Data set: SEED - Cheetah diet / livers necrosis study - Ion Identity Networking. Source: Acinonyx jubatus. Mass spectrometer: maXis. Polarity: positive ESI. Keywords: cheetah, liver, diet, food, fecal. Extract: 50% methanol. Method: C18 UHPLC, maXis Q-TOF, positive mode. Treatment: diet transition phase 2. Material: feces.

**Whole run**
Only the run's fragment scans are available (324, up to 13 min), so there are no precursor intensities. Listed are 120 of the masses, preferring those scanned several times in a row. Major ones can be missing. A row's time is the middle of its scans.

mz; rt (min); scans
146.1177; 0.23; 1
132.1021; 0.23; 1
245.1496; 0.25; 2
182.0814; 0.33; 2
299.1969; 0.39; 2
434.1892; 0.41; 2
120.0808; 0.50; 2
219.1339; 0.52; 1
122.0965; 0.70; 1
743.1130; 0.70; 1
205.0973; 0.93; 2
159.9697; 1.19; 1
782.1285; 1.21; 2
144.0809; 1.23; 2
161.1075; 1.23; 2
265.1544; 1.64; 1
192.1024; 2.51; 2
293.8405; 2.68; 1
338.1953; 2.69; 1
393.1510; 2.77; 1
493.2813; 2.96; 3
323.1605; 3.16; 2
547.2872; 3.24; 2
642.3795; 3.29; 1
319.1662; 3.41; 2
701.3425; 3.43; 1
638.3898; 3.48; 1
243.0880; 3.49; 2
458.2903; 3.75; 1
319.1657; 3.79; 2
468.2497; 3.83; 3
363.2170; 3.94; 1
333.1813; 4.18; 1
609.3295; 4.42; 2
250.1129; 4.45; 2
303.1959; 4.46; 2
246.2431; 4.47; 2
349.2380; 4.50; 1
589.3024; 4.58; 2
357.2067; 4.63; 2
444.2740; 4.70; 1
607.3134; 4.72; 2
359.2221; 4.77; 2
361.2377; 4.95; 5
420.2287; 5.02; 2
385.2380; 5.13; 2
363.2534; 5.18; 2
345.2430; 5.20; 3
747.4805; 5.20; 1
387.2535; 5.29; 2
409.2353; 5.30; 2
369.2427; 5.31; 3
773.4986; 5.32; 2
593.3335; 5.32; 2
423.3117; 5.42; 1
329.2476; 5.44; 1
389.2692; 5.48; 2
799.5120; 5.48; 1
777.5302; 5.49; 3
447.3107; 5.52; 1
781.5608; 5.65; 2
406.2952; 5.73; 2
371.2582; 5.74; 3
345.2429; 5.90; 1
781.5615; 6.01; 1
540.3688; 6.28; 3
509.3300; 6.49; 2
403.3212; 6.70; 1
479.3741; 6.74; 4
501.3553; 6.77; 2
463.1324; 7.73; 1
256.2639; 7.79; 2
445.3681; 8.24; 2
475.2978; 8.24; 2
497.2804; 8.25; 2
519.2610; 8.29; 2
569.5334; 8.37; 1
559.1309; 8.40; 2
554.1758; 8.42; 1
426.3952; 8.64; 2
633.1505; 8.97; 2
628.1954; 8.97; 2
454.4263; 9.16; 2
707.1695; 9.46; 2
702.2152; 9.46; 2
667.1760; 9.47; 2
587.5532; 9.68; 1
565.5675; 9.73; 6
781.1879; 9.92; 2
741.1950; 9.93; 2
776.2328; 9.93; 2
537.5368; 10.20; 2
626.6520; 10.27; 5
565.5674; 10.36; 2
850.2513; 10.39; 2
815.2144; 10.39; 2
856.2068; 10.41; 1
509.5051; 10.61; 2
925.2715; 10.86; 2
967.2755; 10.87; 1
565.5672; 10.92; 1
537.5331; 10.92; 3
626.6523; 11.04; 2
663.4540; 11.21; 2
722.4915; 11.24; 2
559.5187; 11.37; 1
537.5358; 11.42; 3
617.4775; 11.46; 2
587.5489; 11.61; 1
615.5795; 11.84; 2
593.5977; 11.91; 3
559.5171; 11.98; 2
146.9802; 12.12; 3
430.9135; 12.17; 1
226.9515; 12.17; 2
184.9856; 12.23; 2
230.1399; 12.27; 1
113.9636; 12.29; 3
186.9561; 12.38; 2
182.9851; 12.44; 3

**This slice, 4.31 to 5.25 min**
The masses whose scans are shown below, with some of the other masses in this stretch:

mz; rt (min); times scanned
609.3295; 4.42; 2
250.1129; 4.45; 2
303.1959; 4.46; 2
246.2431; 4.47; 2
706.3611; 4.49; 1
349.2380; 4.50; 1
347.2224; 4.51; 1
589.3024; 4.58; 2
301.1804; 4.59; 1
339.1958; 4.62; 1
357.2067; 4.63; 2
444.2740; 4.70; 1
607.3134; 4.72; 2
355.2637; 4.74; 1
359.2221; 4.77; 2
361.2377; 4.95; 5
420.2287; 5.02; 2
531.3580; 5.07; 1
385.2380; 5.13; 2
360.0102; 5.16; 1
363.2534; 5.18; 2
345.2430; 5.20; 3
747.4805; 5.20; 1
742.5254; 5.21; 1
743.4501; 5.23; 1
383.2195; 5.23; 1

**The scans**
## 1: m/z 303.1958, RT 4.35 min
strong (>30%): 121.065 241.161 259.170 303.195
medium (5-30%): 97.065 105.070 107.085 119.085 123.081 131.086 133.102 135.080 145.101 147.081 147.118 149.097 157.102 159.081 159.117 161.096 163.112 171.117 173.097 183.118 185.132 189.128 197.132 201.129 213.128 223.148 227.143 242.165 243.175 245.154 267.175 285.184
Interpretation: Likely formula C19H26O3 ([M+H]+, ion C19H27O3+). (p = 0.95). Class: Steroids and steroid derivatives.
Ranked candidates for C19H26O3 [M+H]+: 11-Ketotestosterone, CC12CCC(=O)C=C1CCC1C2C(=O)CC2(C)C(O)CCC12: 0.47; CC12CC(=O)C3C4CCC(=O)CC4=CCC3(C)C1CCC2O: 0.12; CC(O)C12CCC3C4CCC(=O)CC4=CCC3C1CCC2=O: 0.11; CC1CC(=O)C2C(CCC3=CC(=O)CCC32C)C1CCC=O: 0.09; CC12CC(=O)CC1C1CCC3=CC(=O)CCC3(C)C1C(O)C2: 0.08; none of these: 0.13
Peak formulas, by exact mass: 97.065 = C6H9O+; 105.070 = C8H9+; 107.085 = C8H11+; 119.085 = C9H11+; 121.065 = C8H9O+; 123.081 = C8H11O+; 131.086 = C10H11+; 133.102 = C10H13+; 135.080 = C9H11O+; 145.101 = C11H13+; 147.081 = C10H11O+; 147.118 = C11H15+; 149.097 = C10H13O+; 157.102 = C12H13+; 159.081 = C11H11O+; 159.117 = C12H15+; 161.096 = C11H13O+; 163.112 = C11H15O+; 171.117 = C13H15+; 173.097 = C12H13O+; 183.118 = C14H15+; 185.132 = C14H17+; 189.128 = C13H17O+; 213.128 = C15H17O+; 223.148 = C17H19+; 227.143 = C16H19O+; 243.175 = C17H23O+; 245.154 = C16H21O2+; 259.170 = C17H23O2+; 267.175 = C19H23O+; 303.195 = precursor

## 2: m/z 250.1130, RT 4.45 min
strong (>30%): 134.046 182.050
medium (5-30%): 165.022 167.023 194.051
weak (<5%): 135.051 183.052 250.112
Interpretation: Likely formula C11H15N5S ([M+H]+, ion C11H16N5S+). (p = 0.98). Class: Imidazopyrimidines.
Ranked candidates for C11H15N5S [M+H]+: N-(3-methylbut-2-enyl)-2-methylsulfanyl-7H-purin-6-amine, CSc1nc(NCC=C(C)C)c2[nH]cnc2n1: 0.34; none of these: 0.66
Peak formulas, by exact mass: 134.046 = C5H4N5+; 182.050 = C6H8N5S+; 194.051 = C7H8N5S+; 250.112 = precursor

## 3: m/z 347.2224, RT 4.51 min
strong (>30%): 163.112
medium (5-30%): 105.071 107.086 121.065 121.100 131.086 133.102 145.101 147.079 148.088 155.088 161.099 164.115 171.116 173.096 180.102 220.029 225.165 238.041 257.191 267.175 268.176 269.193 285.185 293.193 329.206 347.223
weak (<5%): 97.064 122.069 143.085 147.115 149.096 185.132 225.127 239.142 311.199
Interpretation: Likely formula C21H30O4 ([M+H]+, ion C21H31O4+). (p = 0.91). Class: Steroids and steroid derivatives.
Peak formulas, by exact mass: 97.064 = C6H9O+; 105.071 = C8H9+; 107.086 = C8H11+; 121.065 = C8H9O+; 121.100 = C9H13+; 131.086 = C10H11+; 133.102 = C10H13+; 143.085 = C11H11+; 145.101 = C11H13+; 149.096 = C10H13O+; 163.112 = C11H15O+; 171.116 = C13H15+; 173.096 = C12H13O+; 185.132 = C14H17+; 257.191 = C18H25O+; 267.175 = C19H23O+; 285.185 = C19H25O2+; 347.223 = precursor

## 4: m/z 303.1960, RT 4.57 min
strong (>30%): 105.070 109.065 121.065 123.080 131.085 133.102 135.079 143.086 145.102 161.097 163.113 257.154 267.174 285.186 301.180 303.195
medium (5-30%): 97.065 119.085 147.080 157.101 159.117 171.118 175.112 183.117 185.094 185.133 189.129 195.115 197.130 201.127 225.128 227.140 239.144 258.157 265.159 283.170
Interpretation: Likely formula C19H26O3 ([M+H]+, ion C19H27O3+). (p = 0.93). Class: Steroids and steroid derivatives.
Ranked candidates for C19H26O3 [M+H]+: 4-Androsten-11beta-ol-3,17-dione, CC12CC(O)C3C(CCC4=CC(=O)CCC43C)C1CCC2=O: 0.38; CC12CC(=O)CC1C1CCC3=CC(=O)CCC3(C)C1C(O)C2: 0.07; CC12CCC3C4(C)CCC(=O)C=C4CCC3(O)C1CCC2=O: 0.06; CC1CC(=O)C2C(CCC3=CC(=O)CCC32C)C1CCC=O: 0.06; none of these: 0.43
Peak formulas, by exact mass: 97.065 = C6H9O+; 105.070 = C8H9+; 109.065 = C7H9O+; 119.085 = C9H11+; 121.065 = C8H9O+; 123.080 = C8H11O+; 131.085 = C10H11+; 143.086 = C11H11+; 145.102 = C11H13+; 147.080 = C10H11O+; 157.101 = C12H13+; 159.117 = C12H15+; 161.097 = C11H13O+; 163.113 = C11H15O+; 171.118 = C13H15+; 175.112 = C12H15O+; 183.117 = C14H15+; 185.133 = C14H17+; 189.129 = C13H17O+; 201.127 = C14H17O+; 225.128 = C16H17O+; 239.144 = C17H19O+; 257.154 = C17H21O2+; 267.174 = C19H23O+; 285.186 = C19H25O2+; 303.195 = precursor

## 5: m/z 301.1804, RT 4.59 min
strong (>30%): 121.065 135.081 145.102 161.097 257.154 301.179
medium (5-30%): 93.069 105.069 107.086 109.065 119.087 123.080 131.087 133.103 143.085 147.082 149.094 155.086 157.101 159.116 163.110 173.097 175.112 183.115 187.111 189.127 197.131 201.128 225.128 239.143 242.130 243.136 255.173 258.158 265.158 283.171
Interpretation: Likely formula C19H24O3 ([M+H]+, ion C19H25O3+). (p = 0.91). Class: Steroids and steroid derivatives.
Ranked candidates for C19H24O3 [M+H]+: adrenosterone, CC12CC(=O)C3C(CCC4=CC(=O)CCC43C)C1CCC2=O: 0.21; CC12CC(=O)CC1C1CCC3=CC(=O)CCC3(C)C1C(=O)C2: 0.10; CC12C=CC3(O)C(CCC4=CC(=O)CCC43C)C1CCC2=O: 0.06; CC1C=C2CC(=O)CCC2C2C(=O)CC3(C)C(=O)CCC3C12: 0.05; none of these: 0.58
Peak formulas, by exact mass: 93.069 = C7H9+; 107.086 = C8H11+; 109.065 = C7H9O+; 121.065 = C8H9O+; 123.080 = C8H11O+; 131.087 = C10H11+; 135.081 = C9H11O+; 143.085 = C11H11+; 145.102 = C11H13+; 147.082 = C10H11O+; 155.086 = C12H11+; 157.101 = C12H13+; 161.097 = C11H13O+; 173.097 = C12H13O+; 175.112 = C12H15O+; 187.111 = C13H15O+; 189.127 = C13H17O+; 201.128 = C14H17O+; 225.128 = C16H17O+; 239.143 = C17H19O+; 242.130 = C16H18O2+•; 257.154 = C17H21O2+; 301.179 = precursor

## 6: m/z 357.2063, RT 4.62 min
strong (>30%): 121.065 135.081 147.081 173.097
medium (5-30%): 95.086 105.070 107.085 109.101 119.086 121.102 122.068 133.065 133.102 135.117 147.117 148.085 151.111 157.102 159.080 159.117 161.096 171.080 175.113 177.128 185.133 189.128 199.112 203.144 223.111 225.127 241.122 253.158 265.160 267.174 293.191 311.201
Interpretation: Ion formula C22H29O4+; adduct and structure open. (p = 1.00). Class: Steroids and steroid derivatives.
Peak formulas, by exact mass: 95.086 = C7H11+; 105.070 = C8H9+; 107.085 = C8H11+; 109.101 = C8H13+; 119.086 = C9H11+; 121.065 = C8H9O+; 121.102 = C9H13+; 133.065 = C9H9O+; 133.102 = C10H13+; 135.081 = C9H11O+; 135.117 = C10H15+; 147.081 = C10H11O+; 147.117 = C11H15+; 151.111 = C10H15O+; 157.102 = C12H13+; 159.080 = C11H11O+; 159.117 = C12H15+; 161.096 = C11H13O+; 171.080 = C12H11O+; 173.097 = C12H13O+; 175.113 = C12H15O+; 177.128 = C12H17O+; 185.133 = C14H17+; 189.128 = C13H17O+; 199.112 = C14H15O+; 203.144 = C14H19O+; 225.127 = C16H17O+; 241.122 = C16H17O2+; 253.158 = C18H21O+; 265.160 = C19H21O+; 267.174 = C19H23O+; 293.191 = C21H25O+; 311.201 = C21H27O2+

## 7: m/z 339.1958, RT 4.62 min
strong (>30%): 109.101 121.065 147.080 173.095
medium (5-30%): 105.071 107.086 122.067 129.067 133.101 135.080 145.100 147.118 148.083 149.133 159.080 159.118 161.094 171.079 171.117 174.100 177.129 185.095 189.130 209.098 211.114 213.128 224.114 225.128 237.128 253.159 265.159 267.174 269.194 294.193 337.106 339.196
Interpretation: Ion formula C22H27O3+; adduct and structure open. (p = 0.98). Class: Steroids and steroid derivatives.
Ranked candidates for C22H28O4 [M+H-H2O]+: CC1CC2C3CCC4=CC(=O)C=CC4(C)C3C(O)CC2(C)C1C(=O)C=O: 0.15; vamorolone, CC1CC2C3CCC4=CC(=O)C=CC4(C)C3=CCC2(C)C1(O)C(=O)CO: 0.07; CC(C(=O)O)C1CCC2C3CCC4=CC(=O)C=CC4(C)C3C(=O)CC12C: 0.06; CC(=O)C1(OC=O)CCC2C3CCC4=CC(=O)C=CC4(C)C3CCC21C: 0.04; none of these: 0.68
Peak formulas, by exact mass: 105.071 = C8H9+; 107.086 = C8H11+; 109.101 = C8H13+; 121.065 = C8H9O+; 133.101 = C10H13+; 135.080 = C9H11O+; 147.080 = C10H11O+; 147.118 = C11H15+; 149.133 = C11H17+; 159.080 = C11H11O+; 159.118 = C12H15+; 171.117 = C13H15+; 213.128 = C15H17O+; 225.128 = C16H17O+; 237.128 = C17H17O+; 253.159 = C18H21O+; 265.159 = C19H21O+; 267.174 = C19H23O+; 339.196 = precursor

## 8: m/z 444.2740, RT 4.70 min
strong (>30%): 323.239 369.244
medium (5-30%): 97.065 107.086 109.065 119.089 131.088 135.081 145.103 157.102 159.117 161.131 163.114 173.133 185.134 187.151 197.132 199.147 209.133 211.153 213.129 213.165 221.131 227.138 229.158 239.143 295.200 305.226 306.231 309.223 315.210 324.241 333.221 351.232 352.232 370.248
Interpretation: Low-mass fragments fit 173.133 C13H17+, 159.117 C12H15+, 135.081 C9H11O+, 109.065 C7H9O+, 97.065 C6H9O+.

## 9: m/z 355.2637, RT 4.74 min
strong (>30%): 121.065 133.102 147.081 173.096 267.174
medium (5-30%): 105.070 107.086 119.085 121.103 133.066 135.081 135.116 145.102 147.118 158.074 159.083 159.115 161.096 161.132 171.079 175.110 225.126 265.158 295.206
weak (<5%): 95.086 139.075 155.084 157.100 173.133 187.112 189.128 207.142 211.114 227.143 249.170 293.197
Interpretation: Ion formula C24H35O2+; adduct and structure open. (p = 0.97). Class: Steroids and steroid derivatives.
Ranked candidates for C24H34O2 [M+H]+: COc1ccc2c(c1)CCC1C2CCC2(C)C1CC1(CCCCC1)C2O: 0.05; CCCCCC1CC2C(CCC3(C)C(=O)CCC23)C2(C)C=CC(=O)C=C12: 0.04; CCCCCC1CC(=O)C2(C)CCC3c4ccc(OC)cc4CCC3C12: 0.04; none of these: 0.87
Peak formulas, by exact mass: 105.070 = C8H9+; 107.086 = C8H11+; 119.085 = C9H11+; 121.065 = C8H9O+; 133.066 = C9H9O+; 133.102 = C10H13+; 135.081 = C9H11O+; 145.102 = C11H13+; 147.081 = C10H11O+; 147.118 = C11H15+; 161.096 = C11H13O+; 161.132 = C12H17+; 173.096 = C12H13O+; 173.133 = C13H17+; 187.112 = C13H15O+; 189.128 = C13H17O+; 267.174 = C19H23O+; 295.206 = C21H27O+

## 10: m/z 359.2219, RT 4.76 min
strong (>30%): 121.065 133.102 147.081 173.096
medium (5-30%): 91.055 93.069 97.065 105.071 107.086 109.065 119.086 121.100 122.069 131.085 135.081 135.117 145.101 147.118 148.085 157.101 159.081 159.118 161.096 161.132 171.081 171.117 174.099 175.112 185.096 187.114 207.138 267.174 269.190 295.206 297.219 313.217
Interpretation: Ion formula C22H31O4+; adduct and structure open. (p = 1.00). Class: Steroids and steroid derivatives.
Peak formulas, by exact mass: 91.055 = C7H7+; 93.069 = C7H9+; 97.065 = C6H9O+; 105.071 = C8H9+; 107.086 = C8H11+; 109.065 = C7H9O+; 119.086 = C9H11+; 121.065 = C8H9O+; 131.085 = C10H11+; 133.102 = C10H13+; 135.081 = C9H11O+; 135.117 = C10H15+; 145.101 = C11H13+; 147.081 = C10H11O+; 147.118 = C11H15+; 157.101 = C12H13+; 159.081 = C11H11O+; 159.118 = C12H15+; 161.096 = C11H13O+; 161.132 = C12H17+; 171.081 = C12H11O+; 171.117 = C13H15+; 173.096 = C12H13O+; 175.112 = C12H15O+; 185.096 = C13H13O+; 207.138 = C13H19O2+; 267.174 = C19H23O+; 269.190 = C19H25O+; 295.206 = C21H27O+; 313.217 = C21H29O2+

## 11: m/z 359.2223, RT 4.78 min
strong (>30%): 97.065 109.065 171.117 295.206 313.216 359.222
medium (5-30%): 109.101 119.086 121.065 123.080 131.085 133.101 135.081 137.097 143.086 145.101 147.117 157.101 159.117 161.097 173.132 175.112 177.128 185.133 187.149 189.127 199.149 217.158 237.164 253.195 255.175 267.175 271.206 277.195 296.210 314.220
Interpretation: Level 3: related to the [M+H]+ ion of 17alpha-hydroxyprogesterone, CC(=O)C1(O)CCC2C3CC=C4CC(=O)CCC4(C)C3CCC21C, with +CO (+27.9949 Da). Ion C22H31O4+, neutral C22H30O4. The scaffold is a hypothesis.
Peak formulas, by exact mass: 97.065 = C6H9O+; 109.065 = C7H9O+; 119.086 = C9H11+; 123.080 = C8H11O+; 133.101 = C10H13+; 135.081 = C9H11O+; 137.097 = C9H13O+; 143.086 = C11H11+; 145.101 = C11H13+; 147.117 = C11H15+; 157.101 = C12H13+; 159.117 = C12H15+; 161.097 = C11H13O+; 171.117 = C13H15+; 173.132 = C13H17+; 175.112 = C12H15O+; 177.128 = C12H17O+; 185.133 = C14H17+; 187.149 = C14H19+; 189.127 = C13H17O+; 199.149 = C15H19+; 217.158 = C15H21O+; 237.164 = C18H21+; 253.195 = C19H25+; 255.175 = C18H23O+; 271.206 = C19H27O+; 277.195 = C21H25+; 295.206 = C21H27O+; 313.216 = C21H29O2+; 359.222 = precursor

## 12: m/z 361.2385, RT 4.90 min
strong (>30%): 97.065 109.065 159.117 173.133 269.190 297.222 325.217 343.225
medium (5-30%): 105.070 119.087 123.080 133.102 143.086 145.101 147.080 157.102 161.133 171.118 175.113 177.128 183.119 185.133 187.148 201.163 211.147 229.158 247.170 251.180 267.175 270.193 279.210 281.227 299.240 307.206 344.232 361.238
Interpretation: Likely formula C22H32O4 ([M+H]+, ion C22H33O4+). (p = 0.91).
Ranked candidates for C22H32O4 [M+H]+: 9alpha-hydroxy-3-oxo-23,24-bisnorchol-4-en-22-oate, CC(C(=O)O)C1CCC2C3CCC4=CC(=O)CCC4(C)C3(O)CCC12C: 0.10; CC1CC2C3CCC4=CC(=O)CCC4(C)C3CCC2(C)C1C(O)C(=O)O: 0.05; CC(C(=O)O)C1CCC2C3CCC4=CC(=O)CCC4(C)C3CC(O)C12C (in silico): 0.05; CC(C(=O)O)C1(O)CCC2C3CCC4=CC(=O)CCC4(C)C3CCC21C: 0.04; none of these: 0.76
Peak formulas, by exact mass: 97.065 = C6H9O+; 105.070 = C8H9+; 109.065 = C7H9O+; 123.080 = C8H11O+; 133.102 = C10H13+; 143.086 = C11H11+; 145.101 = C11H13+; 147.080 = C10H11O+; 157.102 = C12H13+; 159.117 = C12H15+; 161.133 = C12H17+; 171.118 = C13H15+; 173.133 = C13H17+; 177.128 = C12H17O+; 185.133 = C14H17+; 187.148 = C14H19+; 201.163 = C15H21+; 229.158 = C16H21O+; 247.170 = C16H23O2+; 251.180 = C19H23+; 267.175 = C19H23O+; 269.190 = C19H25O+; 281.227 = C21H29+; 297.222 = C21H29O+; 307.206 = C22H27O+; 325.217 = C22H29O2+; 361.238 = precursor

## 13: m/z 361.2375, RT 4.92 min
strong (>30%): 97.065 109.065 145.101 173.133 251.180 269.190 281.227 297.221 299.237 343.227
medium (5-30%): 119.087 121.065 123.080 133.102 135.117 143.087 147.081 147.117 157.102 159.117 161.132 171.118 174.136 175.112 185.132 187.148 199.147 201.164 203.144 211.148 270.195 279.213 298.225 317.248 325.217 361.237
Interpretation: Ion formula C22H33O4+; adduct and structure open. (p = 1.00).
Peak formulas, by exact mass: 97.065 = C6H9O+; 109.065 = C7H9O+; 121.065 = C8H9O+; 123.080 = C8H11O+; 133.102 = C10H13+; 135.117 = C10H15+; 143.087 = C11H11+; 145.101 = C11H13+; 147.081 = C10H11O+; 147.117 = C11H15+; 157.102 = C12H13+; 159.117 = C12H15+; 161.132 = C12H17+; 171.118 = C13H15+; 173.133 = C13H17+; 175.112 = C12H15O+; 185.132 = C14H17+; 187.148 = C14H19+; 201.164 = C15H21+; 203.144 = C14H19O+; 211.148 = C16H19+; 251.180 = C19H23+; 269.190 = C19H25O+; 281.227 = C21H29+; 297.221 = C21H29O+; 299.237 = C21H31O+; 317.248 = C21H33O2+; 325.217 = C22H29O2+; 343.227 = C22H31O3+; 361.237 = precursor

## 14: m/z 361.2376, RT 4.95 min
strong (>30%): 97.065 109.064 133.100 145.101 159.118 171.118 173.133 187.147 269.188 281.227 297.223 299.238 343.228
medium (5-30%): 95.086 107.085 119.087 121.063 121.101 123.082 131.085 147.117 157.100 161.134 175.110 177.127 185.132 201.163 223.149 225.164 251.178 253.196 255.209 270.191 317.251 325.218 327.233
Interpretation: Likely formula C22H32O4 ([M+H]+, ion C22H33O4+). (p = 0.91).
Ranked candidates for C22H32O4 [M+H]+: 9alpha-hydroxy-3-oxo-23,24-bisnorchol-4-en-22-oate, CC(C(=O)O)C1CCC2C3CCC4=CC(=O)CCC4(C)C3(O)CCC12C: 0.10; CC1CC2C3CCC4=CC(=O)CCC4(C)C3CCC2(C)C1C(O)C(=O)O: 0.05; CC(C(=O)O)C1CCC2C3CCC4=CC(=O)CCC4(C)C3CC(O)C12C (in silico): 0.05; CC(C(=O)O)C1(O)CCC2C3CCC4=CC(=O)CCC4(C)C3CCC21C: 0.04; none of these: 0.76
Peak formulas, by exact mass: 95.086 = C7H11+; 97.065 = C6H9O+; 107.085 = C8H11+; 109.064 = C7H9O+; 119.087 = C9H11+; 121.101 = C9H13+; 131.085 = C10H11+; 145.101 = C11H13+; 147.117 = C11H15+; 171.118 = C13H15+; 173.133 = C13H17+; 177.127 = C12H17O+; 185.132 = C14H17+; 201.163 = C15H21+; 225.164 = C17H21+; 253.196 = C19H25+; 281.227 = C21H29+; 299.238 = C21H31O+; 343.228 = C22H31O3+

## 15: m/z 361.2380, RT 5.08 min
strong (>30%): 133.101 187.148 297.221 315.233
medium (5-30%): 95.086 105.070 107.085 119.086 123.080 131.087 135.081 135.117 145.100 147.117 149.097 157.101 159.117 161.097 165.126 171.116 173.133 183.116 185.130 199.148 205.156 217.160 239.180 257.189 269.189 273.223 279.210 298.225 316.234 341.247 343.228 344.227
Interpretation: Likely formula C22H32O4 ([M+H]+, ion C22H33O4+). (p = 0.82).
Peak formulas, by exact mass: 95.086 = C7H11+; 105.070 = C8H9+; 107.085 = C8H11+; 119.086 = C9H11+; 123.080 = C8H11O+; 131.087 = C10H11+; 133.101 = C10H13+; 135.081 = C9H11O+; 135.117 = C10H15+; 147.117 = C11H15+; 149.097 = C10H13O+; 157.101 = C12H13+; 159.117 = C12H15+; 161.097 = C11H13O+; 171.116 = C13H15+; 173.133 = C13H17+; 187.148 = C14H19+; 199.148 = C15H19+; 217.160 = C15H21O+; 239.180 = C18H23+; 257.189 = C18H25O+; 273.223 = C19H29O+; 297.221 = C21H29O+; 315.233 = C21H31O2+; 343.228 = C22H31O3+

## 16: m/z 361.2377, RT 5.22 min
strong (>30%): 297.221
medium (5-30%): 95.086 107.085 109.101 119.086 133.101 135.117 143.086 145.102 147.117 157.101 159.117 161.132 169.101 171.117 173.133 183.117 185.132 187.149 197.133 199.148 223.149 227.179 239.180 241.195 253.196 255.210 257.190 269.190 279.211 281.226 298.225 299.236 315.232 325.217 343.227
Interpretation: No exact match. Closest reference: 7beta,18-Dihydroxykaurenolide, C=C1CC23CC1CCC2C1(C)CCCC2(CO)C(=O)OC(C21)C3O ([M+H]+ 333.2060), shifted by +28.0313 (+C2H4). Ion C22H33O4+, neutral C22H32O4. Treat the relationship as a lead only.
Peak formulas, by exact mass: 95.086 = C7H11+; 107.085 = C8H11+; 109.101 = C8H13+; 119.086 = C9H11+; 133.101 = C10H13+; 135.117 = C10H15+; 143.086 = C11H11+; 145.102 = C11H13+; 147.117 = C11H15+; 157.101 = C12H13+; 159.117 = C12H15+; 161.132 = C12H17+; 169.101 = C13H13+; 171.117 = C13H15+; 173.133 = C13H17+; 183.117 = C14H15+; 185.132 = C14H17+; 187.149 = C14H19+; 197.133 = C15H17+; 199.148 = C15H19+; 227.179 = C17H23+; 239.180 = C18H23+; 241.195 = C18H25+; 255.210 = C19H27+; 269.190 = C19H25O+; 279.211 = C21H27+; 297.221 = C21H29O+; 315.232 = C21H31O2+; 343.227 = C22H31O3+

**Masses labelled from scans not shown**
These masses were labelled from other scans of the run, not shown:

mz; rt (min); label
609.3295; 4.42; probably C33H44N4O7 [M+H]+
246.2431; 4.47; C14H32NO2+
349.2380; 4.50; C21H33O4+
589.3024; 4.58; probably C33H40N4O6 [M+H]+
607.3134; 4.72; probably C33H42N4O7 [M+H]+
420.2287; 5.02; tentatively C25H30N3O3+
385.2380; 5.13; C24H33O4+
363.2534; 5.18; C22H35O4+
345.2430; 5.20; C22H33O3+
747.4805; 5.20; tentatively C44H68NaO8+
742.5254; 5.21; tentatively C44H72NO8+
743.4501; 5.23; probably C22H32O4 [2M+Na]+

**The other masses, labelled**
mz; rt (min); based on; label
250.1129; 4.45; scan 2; probably C11H15N5S [M+H]+
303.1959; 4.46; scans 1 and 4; probably C19H26O3 [M+H]+
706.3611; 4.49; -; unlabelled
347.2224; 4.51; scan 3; probably C21H30O4 [M+H]+
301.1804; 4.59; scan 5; probably C19H24O3 [M+H]+
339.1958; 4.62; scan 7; C22H27O3+
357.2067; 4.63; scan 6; C22H29O4+
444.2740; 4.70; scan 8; unlabelled
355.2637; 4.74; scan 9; C24H35O2+
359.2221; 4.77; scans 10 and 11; probably C22H30O4 [M+H]+
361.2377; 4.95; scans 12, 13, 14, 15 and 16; probably C22H32O4 [M+H]+
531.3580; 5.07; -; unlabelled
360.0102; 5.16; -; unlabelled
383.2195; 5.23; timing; probably [M+Na]+ of the molecule that gives 743.4501 (C22H32O4)

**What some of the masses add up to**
- At 5.23 min, 2 masses probably come from one molecule, C22H32O4: 743.4501 [2M+Na]+ and 383.2195 [M+Na]+.